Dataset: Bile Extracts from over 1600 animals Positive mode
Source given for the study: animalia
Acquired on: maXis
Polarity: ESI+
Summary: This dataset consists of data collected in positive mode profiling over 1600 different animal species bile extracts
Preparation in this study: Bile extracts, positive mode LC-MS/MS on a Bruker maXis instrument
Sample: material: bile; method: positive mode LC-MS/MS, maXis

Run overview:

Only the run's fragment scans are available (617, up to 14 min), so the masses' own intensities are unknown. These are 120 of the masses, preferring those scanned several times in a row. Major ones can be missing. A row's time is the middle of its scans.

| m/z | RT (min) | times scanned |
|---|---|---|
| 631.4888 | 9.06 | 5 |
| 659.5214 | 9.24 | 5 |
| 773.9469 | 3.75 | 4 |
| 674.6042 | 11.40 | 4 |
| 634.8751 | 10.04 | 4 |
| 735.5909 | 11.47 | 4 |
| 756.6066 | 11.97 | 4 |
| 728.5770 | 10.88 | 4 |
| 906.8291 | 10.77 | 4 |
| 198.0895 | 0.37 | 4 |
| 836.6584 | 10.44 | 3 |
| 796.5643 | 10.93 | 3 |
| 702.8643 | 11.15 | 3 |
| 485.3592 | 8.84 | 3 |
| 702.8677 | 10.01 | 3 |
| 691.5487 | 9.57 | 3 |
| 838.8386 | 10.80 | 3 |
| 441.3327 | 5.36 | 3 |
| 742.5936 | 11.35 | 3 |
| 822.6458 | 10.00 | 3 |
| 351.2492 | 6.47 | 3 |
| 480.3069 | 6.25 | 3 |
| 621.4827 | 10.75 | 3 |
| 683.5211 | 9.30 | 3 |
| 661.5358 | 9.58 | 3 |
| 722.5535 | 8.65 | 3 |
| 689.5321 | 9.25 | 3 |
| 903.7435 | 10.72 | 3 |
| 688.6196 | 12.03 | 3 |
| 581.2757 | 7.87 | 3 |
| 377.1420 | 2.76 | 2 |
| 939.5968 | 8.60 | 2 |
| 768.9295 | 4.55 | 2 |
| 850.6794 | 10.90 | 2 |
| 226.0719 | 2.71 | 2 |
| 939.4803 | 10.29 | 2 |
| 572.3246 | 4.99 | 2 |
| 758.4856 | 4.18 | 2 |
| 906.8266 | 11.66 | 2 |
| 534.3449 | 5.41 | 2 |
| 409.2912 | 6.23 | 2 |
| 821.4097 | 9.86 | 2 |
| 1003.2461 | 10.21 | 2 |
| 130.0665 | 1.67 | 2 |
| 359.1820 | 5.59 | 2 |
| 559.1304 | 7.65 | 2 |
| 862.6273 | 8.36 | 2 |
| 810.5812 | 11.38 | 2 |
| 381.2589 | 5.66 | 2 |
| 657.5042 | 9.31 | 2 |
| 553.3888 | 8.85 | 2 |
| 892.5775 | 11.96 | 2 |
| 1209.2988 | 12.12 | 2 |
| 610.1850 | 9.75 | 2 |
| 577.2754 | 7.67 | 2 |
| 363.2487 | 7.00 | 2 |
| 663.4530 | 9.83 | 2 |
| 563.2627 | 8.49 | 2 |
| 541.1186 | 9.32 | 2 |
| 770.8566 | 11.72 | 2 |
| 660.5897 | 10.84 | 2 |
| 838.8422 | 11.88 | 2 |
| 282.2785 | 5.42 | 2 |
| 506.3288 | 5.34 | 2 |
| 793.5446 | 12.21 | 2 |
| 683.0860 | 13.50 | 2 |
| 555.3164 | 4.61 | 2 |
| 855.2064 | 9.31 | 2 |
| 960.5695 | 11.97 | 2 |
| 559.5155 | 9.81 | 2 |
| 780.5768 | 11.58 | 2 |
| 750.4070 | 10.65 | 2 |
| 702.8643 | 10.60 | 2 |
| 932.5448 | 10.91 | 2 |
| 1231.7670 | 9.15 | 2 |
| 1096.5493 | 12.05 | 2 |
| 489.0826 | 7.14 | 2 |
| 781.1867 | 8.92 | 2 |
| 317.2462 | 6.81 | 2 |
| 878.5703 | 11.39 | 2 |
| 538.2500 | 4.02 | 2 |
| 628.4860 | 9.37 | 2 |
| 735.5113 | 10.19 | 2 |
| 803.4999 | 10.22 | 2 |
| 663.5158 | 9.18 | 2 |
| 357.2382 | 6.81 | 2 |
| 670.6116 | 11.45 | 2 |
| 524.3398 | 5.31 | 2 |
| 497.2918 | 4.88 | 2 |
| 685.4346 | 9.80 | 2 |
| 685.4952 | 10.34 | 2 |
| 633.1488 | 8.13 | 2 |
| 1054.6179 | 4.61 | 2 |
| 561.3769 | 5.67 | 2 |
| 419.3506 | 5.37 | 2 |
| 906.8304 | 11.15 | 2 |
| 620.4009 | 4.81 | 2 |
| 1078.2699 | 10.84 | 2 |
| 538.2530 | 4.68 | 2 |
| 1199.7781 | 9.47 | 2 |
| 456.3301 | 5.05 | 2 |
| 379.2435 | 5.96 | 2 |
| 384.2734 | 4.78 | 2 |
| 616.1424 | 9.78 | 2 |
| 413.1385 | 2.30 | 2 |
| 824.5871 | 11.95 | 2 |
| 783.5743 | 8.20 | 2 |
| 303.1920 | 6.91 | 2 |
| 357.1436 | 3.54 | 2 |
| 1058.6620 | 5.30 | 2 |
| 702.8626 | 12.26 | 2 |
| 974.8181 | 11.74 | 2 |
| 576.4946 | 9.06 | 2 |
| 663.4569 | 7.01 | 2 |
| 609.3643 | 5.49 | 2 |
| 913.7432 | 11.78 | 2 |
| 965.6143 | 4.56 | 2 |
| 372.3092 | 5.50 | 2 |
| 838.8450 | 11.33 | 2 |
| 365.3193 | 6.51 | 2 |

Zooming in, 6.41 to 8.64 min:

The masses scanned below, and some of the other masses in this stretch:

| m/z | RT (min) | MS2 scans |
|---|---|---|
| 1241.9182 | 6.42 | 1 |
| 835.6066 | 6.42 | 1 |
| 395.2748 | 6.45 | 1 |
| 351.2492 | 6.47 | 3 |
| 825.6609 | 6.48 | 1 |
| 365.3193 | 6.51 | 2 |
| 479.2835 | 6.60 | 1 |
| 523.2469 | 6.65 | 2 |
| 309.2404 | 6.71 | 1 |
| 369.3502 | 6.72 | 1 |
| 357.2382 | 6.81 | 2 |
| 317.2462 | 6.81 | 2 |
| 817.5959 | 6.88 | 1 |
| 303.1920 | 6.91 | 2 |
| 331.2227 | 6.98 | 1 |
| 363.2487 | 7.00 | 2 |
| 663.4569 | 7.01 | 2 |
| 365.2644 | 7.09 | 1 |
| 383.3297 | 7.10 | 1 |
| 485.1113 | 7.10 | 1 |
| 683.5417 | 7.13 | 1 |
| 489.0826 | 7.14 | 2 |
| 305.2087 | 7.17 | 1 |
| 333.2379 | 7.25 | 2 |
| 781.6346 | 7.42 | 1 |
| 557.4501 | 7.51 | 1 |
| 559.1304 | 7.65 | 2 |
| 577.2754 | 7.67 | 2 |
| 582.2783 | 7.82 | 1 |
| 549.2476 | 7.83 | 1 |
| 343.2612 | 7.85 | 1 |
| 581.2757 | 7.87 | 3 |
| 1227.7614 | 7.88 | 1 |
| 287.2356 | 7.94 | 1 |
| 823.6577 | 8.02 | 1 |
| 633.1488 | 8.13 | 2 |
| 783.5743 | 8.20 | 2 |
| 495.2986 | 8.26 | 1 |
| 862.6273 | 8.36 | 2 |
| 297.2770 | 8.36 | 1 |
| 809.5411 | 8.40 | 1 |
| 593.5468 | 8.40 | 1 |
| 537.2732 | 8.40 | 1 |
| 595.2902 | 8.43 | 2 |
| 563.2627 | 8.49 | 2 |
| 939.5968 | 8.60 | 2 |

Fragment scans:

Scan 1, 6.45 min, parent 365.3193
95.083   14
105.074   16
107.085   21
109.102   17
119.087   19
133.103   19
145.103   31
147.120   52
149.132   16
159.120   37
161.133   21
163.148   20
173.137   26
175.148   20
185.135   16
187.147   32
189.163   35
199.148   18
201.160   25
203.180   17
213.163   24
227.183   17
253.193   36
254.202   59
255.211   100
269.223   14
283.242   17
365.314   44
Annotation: Tentative composition C27H41+. Estimated probability 0.82.
Chance of each structure for C27H44O2 [M+H-2H2O]+: 25% CC(C)CC=CC(C)C1C(O)CC2C3CC=C4CC(O)CCC4(C)C3CCC21C; 5% CC(C)=CCC(O)C(C)C1CCC2C3CC=C4CC(O)CCC4(C)C3CCC12C; 4% CC(C)CC=CC(C)C1CCC2=C3C(O)CC4CC(O)CCC4(C)C3CCC21C; 4% CC(C)CC=CC(C)(O)C1CCC2C3CC=C4CC(O)CCC4(C)C3CCC21C; 3% CC(C)=CCCC(C)C1(O)CCC2C3CC=C4CC(O)CCC4(C)C3CCC21C; 59% not listed
Peak formulas, by exact mass: 283.242 = C21H31+ (C6H10 lost); 255.211 = C19H27+; 213.163 = C16H21+; 203.180 = C15H23+; 199.148 = C15H19+; 189.163 = C14H21+; 187.147 = C14H19+; 185.135 = C14H17+; 175.148 = C13H19+; 163.148 = C12H19+; 161.133 = C12H17+; 149.132 = C11H17+; 145.103 = C11H13+; 133.103 = C10H13+; 119.087 = C9H11+; 109.102 = C8H13+; 107.085 = C8H11+

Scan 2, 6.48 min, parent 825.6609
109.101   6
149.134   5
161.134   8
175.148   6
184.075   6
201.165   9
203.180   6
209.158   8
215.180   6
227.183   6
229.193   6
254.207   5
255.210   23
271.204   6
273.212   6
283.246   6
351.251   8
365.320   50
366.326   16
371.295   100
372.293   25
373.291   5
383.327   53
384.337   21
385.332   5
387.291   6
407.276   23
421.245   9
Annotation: By mass alone: 161.134 C12H17+, 149.134 C11H17+.

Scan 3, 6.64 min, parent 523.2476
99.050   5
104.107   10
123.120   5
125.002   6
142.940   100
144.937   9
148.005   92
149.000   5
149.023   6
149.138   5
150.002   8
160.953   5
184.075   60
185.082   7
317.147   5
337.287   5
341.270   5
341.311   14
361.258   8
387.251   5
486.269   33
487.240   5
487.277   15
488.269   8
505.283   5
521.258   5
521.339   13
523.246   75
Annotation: Losses from the precursor: HCl to 487.277. By mass alone: 104.107 C5H14NO+.

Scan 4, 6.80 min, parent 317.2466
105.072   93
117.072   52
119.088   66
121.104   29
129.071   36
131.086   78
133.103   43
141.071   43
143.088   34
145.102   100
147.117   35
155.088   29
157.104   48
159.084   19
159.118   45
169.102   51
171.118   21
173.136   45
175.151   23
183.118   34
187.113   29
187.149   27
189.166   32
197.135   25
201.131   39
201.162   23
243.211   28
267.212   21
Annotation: A weak lead: FA 20:4;O methyl ester, C21H34O3, [M+H-H2O]+. Estimated probability 0.51.
Peak formulas, by exact mass: 267.212 = C20H27+; 243.211 = C18H27+ (C3H6O2 lost); 189.166 = C14H21+; 187.149 = C14H19+; 187.113 = C13H15O+; 171.118 = C13H15+; 169.102 = C13H13+; 159.118 = C12H15+; 147.117 = C11H15+; 145.102 = C11H13+; 141.071 = C11H9+; 133.103 = C10H13+; 131.086 = C10H11+; 129.071 = C10H9+

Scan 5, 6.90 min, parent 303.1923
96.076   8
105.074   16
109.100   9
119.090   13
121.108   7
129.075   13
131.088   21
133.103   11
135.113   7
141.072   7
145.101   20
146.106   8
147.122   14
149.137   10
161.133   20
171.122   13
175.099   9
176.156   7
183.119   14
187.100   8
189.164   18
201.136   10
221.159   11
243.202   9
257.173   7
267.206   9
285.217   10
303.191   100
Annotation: Ranked ion formulas (unconfirmed): C15H31N2S2+ 0.09. By mass alone: 161.133 C12H17+.

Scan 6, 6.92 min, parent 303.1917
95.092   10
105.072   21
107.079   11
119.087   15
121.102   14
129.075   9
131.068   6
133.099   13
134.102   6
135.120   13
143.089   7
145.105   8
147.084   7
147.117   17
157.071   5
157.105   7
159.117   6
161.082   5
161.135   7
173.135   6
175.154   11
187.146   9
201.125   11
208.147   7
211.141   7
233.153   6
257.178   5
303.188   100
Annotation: By mass alone: 159.117 C12H15+, 121.102 C9H13+, 119.087 C9H11+.

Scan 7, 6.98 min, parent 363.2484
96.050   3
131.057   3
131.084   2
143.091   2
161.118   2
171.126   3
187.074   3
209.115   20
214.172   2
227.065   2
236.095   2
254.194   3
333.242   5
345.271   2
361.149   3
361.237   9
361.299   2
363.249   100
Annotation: Ranked ion formulas (unconfirmed): C17H35N2O6+ 0.35. Losses from the precursor: CH2O to 333.242.

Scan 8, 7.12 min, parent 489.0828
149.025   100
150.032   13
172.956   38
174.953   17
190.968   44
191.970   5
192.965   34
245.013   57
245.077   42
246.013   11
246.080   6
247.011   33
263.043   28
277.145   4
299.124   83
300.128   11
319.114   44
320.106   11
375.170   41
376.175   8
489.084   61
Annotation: C23H24Cl2NaO6+; most likely C23H24Cl2O6 as [M+Na]+. No structure assigned. Estimated probability 0.96. Class: Benzene and substituted derivatives.
Peak formulas, by exact mass: 489.084 = C23H24Cl2NaO6+ precursor; 319.114 = C15H20NaO6+; 299.124 = C16H20NaO4+; 247.011 = C11H9ClNaO3+; 192.965 = C7H3ClNaO3+; 172.956 = C7H3Cl2O+; 149.025 = C8H5O3+

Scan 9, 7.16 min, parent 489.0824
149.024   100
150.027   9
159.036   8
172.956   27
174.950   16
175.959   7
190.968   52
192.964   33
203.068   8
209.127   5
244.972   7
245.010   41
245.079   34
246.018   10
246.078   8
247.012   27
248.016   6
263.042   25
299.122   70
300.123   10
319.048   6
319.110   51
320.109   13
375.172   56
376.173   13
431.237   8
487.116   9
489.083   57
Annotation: C23H24Cl2NaO6+; most likely C23H24Cl2O6 as [M+Na]+. No structure assigned. Estimated probability 0.94. Class: Benzene and substituted derivatives.
Peak formulas, by exact mass: 489.083 = C23H24Cl2NaO6+ precursor; 299.122 = C19H20ClO+; 263.042 = C15H13Cl2+; 247.012 = C11H9ClNaO3+; 203.068 = C10H12NaO3+; 172.956 = C7H3Cl2O+; 149.024 = C8H5O3+

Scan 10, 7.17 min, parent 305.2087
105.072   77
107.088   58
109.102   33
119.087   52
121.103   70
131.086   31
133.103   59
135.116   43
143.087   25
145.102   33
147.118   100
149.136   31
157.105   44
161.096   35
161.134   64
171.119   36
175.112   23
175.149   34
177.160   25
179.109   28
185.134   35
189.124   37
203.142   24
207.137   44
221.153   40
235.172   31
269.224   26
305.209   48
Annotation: The ion is best explained as C19H29O3+.
Peak formulas, by exact mass: 305.209 = C19H29O3+ precursor; 235.172 = C15H23O2+ (C4H6O lost); 221.153 = C14H21O2+ (C5H8O lost); 207.137 = C13H19O2+ (C6H10O lost); 203.142 = C14H19O+; 185.134 = C14H17+; 179.109 = C11H15O2+; 175.149 = C13H19+; 175.112 = C12H15O+; 171.119 = C13H15+; 161.134 = C12H17+; 161.096 = C11H13O+; 147.118 = C11H15+; 145.102 = C11H13+; 143.087 = C11H11+; 135.116 = C10H15+; 133.103 = C10H13+; 131.086 = C10H11+; 121.103 = C9H13+; 119.087 = C9H11+; 109.102 = C8H13+; 105.072 = C8H9+

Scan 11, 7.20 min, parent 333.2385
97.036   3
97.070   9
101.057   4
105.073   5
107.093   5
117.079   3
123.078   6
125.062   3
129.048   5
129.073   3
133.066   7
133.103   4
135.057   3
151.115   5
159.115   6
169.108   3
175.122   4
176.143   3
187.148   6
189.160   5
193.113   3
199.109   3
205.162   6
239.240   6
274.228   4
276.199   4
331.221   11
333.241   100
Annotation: Tentative composition C19H34NaO3+. Another ion of the same compound would help confirm this.

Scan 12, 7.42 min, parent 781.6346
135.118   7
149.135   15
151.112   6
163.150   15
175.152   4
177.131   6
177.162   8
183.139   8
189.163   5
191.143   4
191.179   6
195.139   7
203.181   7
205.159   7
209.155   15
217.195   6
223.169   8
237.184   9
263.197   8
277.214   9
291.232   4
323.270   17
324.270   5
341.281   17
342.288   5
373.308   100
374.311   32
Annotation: By mass alone: 163.150 C12H19+, 135.118 C10H15+.

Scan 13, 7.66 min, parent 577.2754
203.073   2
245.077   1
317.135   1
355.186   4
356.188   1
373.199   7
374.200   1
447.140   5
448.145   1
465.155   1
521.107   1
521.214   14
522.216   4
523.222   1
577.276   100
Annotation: C32H42NaO8+; most likely C32H42O8 as [M+Na]+. No structure assigned. Estimated probability 0.93.
Peak formulas, by exact mass: 577.276 = C32H42NaO8+ precursor; 521.214 = C28H34NaO8+ (C4H8 lost); 465.155 = C24H26NaO8+; 447.140 = C24H24NaO7+; 355.186 = C20H28NaO4+; 245.077 = C12H14NaO4+; 203.073 = C12H11O3+

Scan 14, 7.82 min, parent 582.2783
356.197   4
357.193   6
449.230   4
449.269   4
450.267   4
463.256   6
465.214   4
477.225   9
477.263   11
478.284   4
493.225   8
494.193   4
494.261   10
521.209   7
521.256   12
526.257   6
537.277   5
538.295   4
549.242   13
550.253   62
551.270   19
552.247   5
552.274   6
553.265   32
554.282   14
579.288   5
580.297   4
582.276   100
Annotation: Composition C34H37N4O5+; not identified further. The selected precursor is its M+1 isotope peak.

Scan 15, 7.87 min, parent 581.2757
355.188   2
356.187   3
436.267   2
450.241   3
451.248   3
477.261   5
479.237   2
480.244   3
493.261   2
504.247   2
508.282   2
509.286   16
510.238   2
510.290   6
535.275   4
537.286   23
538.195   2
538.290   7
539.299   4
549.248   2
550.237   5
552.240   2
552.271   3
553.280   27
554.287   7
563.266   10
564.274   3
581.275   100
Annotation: C34H37N4O5+; most likely C34H36N4O5 as [M+H]+. No structure assigned. Estimated probability 0.92. Class: Tetrapyrroles and derivatives.
Chance of each structure for C34H36N4O5 [M+H]+: 25% C=CC1=C(C)c2cc3nc(c4c5[nH]c(cc6[nH]c(cc1n2)C(C)C6CC)c(C)c5C(=O)OC4=O)C(CCC(=O)OC)C3C; 11% C=Cc1c2[nH]c(c1C)C=C1NC(=C3CC(=O)OC(=O)c4c3[nH]c(c4C)C=c3[nH]c(c(C)c3CC)=C2)C(CCC(=O)O)C1C; 4% C=Cc1c2[nH]c(c1C)C=C1NC(=C3c4[nH]c(c(C)c4C(=O)C3C(=O)O)C=c3[nH]c(c(C)c3CC)=C2)C(CCC(=O)O)C1C; 60% not listed
Peak formulas, by exact mass: 581.275 = C34H37N4O5+ precursor; 563.266 = C34H35N4O4+ (H2O lost); 553.280 = C33H37N4O4+ (CO lost); 550.237 = C33H32N3O5+ (CH5N lost); 549.248 = C33H33N4O4+ (CH4O lost); 537.286 = C33H37N4O3+ (CO2 lost); 535.275 = C33H35N4O3+ (CH2O2 lost); 510.238 = C31H32N3O4+ (C3H5NO lost); 509.286 = C33H37N2O3+ (CN2O2 lost); 504.247 = C29H34N3O5+ (C5H3N lost); 493.261 = C31H33N4O2+ (C3H4O3 lost); 479.237 = C31H31N2O3+; 436.267 = C31H34NO+; 356.187 = C21H26NO4+; 355.188 = C22H27O4+

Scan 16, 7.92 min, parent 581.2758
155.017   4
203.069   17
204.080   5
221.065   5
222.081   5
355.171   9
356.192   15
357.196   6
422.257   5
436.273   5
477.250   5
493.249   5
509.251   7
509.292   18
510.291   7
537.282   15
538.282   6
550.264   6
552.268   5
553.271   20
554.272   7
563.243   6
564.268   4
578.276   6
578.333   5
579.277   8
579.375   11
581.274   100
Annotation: Composition C34H37N4O5+; not identified further. A better scan would help confirm this.

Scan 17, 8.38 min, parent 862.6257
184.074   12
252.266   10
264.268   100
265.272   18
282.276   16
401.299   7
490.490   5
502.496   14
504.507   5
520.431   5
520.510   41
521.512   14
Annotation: C46H87NO13, [M+H]+: Hex2Cer 18:1;O2/16:0 or an isomer (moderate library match). Double-bond positions are not determined. (dihexosylceramide).
Peak formulas, by exact mass: 520.510 = C34H66NO2+; 502.496 = C34H64NO+; 264.268 = C18H34N+

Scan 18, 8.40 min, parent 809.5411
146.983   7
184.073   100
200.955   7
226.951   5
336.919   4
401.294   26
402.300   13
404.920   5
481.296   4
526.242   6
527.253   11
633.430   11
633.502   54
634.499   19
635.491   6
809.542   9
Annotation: C44H78N2O9P+; most likely C44H74NO9P as [M+NH4]+. No structure assigned. Estimated probability 0.76.
Peak formulas, by exact mass: 809.542 = C44H78N2O9P+ precursor; 634.499 = C38H69NO4P+; 527.253 = C25H40N2O8P+; 402.300 = C25H40NO3+; 184.073 = C5H15NO4P+; 146.983 = C4H4O4P+

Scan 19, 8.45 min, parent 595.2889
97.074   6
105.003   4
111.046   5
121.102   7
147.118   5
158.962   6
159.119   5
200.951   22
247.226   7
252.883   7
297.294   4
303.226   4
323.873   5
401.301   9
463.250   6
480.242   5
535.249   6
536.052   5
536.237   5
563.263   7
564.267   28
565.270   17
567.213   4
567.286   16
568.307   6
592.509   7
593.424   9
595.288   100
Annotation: Losses from the precursor: CH4O to 563.263, C5H8O4 to 463.250. By mass alone: 121.102 C9H13+, 111.046 C6H7O2+.

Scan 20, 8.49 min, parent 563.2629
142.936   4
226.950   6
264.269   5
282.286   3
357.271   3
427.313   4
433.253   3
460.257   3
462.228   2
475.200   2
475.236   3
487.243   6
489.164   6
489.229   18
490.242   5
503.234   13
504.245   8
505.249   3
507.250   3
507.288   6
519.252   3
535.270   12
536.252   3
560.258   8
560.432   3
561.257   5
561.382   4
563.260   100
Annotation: Losses from the precursor: HCN to 536.252, CO to 535.270.

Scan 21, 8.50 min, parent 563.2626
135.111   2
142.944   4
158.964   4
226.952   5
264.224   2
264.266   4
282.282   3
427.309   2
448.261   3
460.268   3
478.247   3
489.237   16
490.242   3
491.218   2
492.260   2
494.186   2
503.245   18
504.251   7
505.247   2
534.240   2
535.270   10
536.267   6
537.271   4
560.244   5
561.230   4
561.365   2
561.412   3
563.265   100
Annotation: Losses from the precursor: CO to 535.270, C2H4O2 to 503.245.

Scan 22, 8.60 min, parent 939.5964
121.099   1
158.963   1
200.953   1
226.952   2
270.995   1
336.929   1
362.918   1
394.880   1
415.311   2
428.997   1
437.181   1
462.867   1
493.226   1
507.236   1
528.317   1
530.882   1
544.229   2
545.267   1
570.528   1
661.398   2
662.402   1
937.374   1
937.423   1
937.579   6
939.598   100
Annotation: Tentative composition C49H89NaO13P+. A better scan would help confirm this.

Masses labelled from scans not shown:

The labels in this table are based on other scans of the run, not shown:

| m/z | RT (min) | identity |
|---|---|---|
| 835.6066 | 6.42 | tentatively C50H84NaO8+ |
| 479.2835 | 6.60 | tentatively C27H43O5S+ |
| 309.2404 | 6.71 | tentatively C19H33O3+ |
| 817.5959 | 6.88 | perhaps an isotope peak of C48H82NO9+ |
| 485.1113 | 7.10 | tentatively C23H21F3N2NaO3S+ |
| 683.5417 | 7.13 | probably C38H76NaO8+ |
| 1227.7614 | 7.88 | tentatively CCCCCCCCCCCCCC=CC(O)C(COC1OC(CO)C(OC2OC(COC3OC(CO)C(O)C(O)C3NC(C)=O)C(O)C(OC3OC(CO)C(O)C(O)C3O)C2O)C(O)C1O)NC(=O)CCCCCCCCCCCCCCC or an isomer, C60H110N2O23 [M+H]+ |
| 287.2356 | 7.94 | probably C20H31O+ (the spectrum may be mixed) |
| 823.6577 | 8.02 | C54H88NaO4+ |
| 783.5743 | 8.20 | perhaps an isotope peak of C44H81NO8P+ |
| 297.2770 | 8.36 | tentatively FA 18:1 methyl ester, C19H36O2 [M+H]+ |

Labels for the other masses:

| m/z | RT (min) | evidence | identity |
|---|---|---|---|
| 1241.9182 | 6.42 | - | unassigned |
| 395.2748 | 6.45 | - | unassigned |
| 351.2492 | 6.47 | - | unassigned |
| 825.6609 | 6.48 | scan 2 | unassigned |
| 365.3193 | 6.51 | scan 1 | tentatively C27H41+ |
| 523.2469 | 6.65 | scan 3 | unassigned |
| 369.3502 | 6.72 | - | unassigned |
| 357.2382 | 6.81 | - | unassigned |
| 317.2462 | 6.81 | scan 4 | tentatively FA 20:4;O methyl ester, C21H34O3 [M+H-H2O]+ |
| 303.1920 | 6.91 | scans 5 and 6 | unassigned |
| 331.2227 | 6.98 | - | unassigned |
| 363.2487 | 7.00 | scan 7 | unassigned |
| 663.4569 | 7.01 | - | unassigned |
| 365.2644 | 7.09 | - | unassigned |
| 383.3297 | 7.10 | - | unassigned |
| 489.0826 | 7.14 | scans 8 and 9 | probably C23H24Cl2O6 [M+Na]+ |
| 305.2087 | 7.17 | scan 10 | C19H29O3+ |
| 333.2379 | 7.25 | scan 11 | tentatively C19H34NaO3+ |
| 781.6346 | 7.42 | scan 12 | unassigned |
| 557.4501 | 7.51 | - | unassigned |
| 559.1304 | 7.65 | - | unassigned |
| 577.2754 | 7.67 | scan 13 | probably C32H42O8 [M+Na]+ |
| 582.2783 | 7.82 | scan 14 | perhaps an isotope peak of C34H37N4O5+ |
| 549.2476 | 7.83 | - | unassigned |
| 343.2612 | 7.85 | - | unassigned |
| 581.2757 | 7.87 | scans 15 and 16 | probably C34H36N4O5 [M+H]+ |
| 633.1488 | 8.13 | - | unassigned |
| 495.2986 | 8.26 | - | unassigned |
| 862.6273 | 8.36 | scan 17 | tentatively Hex2Cer 18:1;O2/16:0 or an isomer, C46H87NO13 [M+H]+ |
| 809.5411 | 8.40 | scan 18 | probably C44H74NO9P [M+NH4]+ |
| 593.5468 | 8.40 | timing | probably [2M+H]+ of the molecule that gives 297.2770 (tentatively FA 18:1 methyl ester) |
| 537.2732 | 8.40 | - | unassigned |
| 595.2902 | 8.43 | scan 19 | unassigned |
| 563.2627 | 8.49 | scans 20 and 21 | unassigned |
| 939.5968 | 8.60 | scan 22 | tentatively C49H89NaO13P+ |

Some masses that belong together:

- At 8.36 min, 2 masses probably come from one molecule, tentatively FA 18:1 methyl ester (C19H36O2): 297.2770 [M+H]+ and 593.5468 [2M+H]+.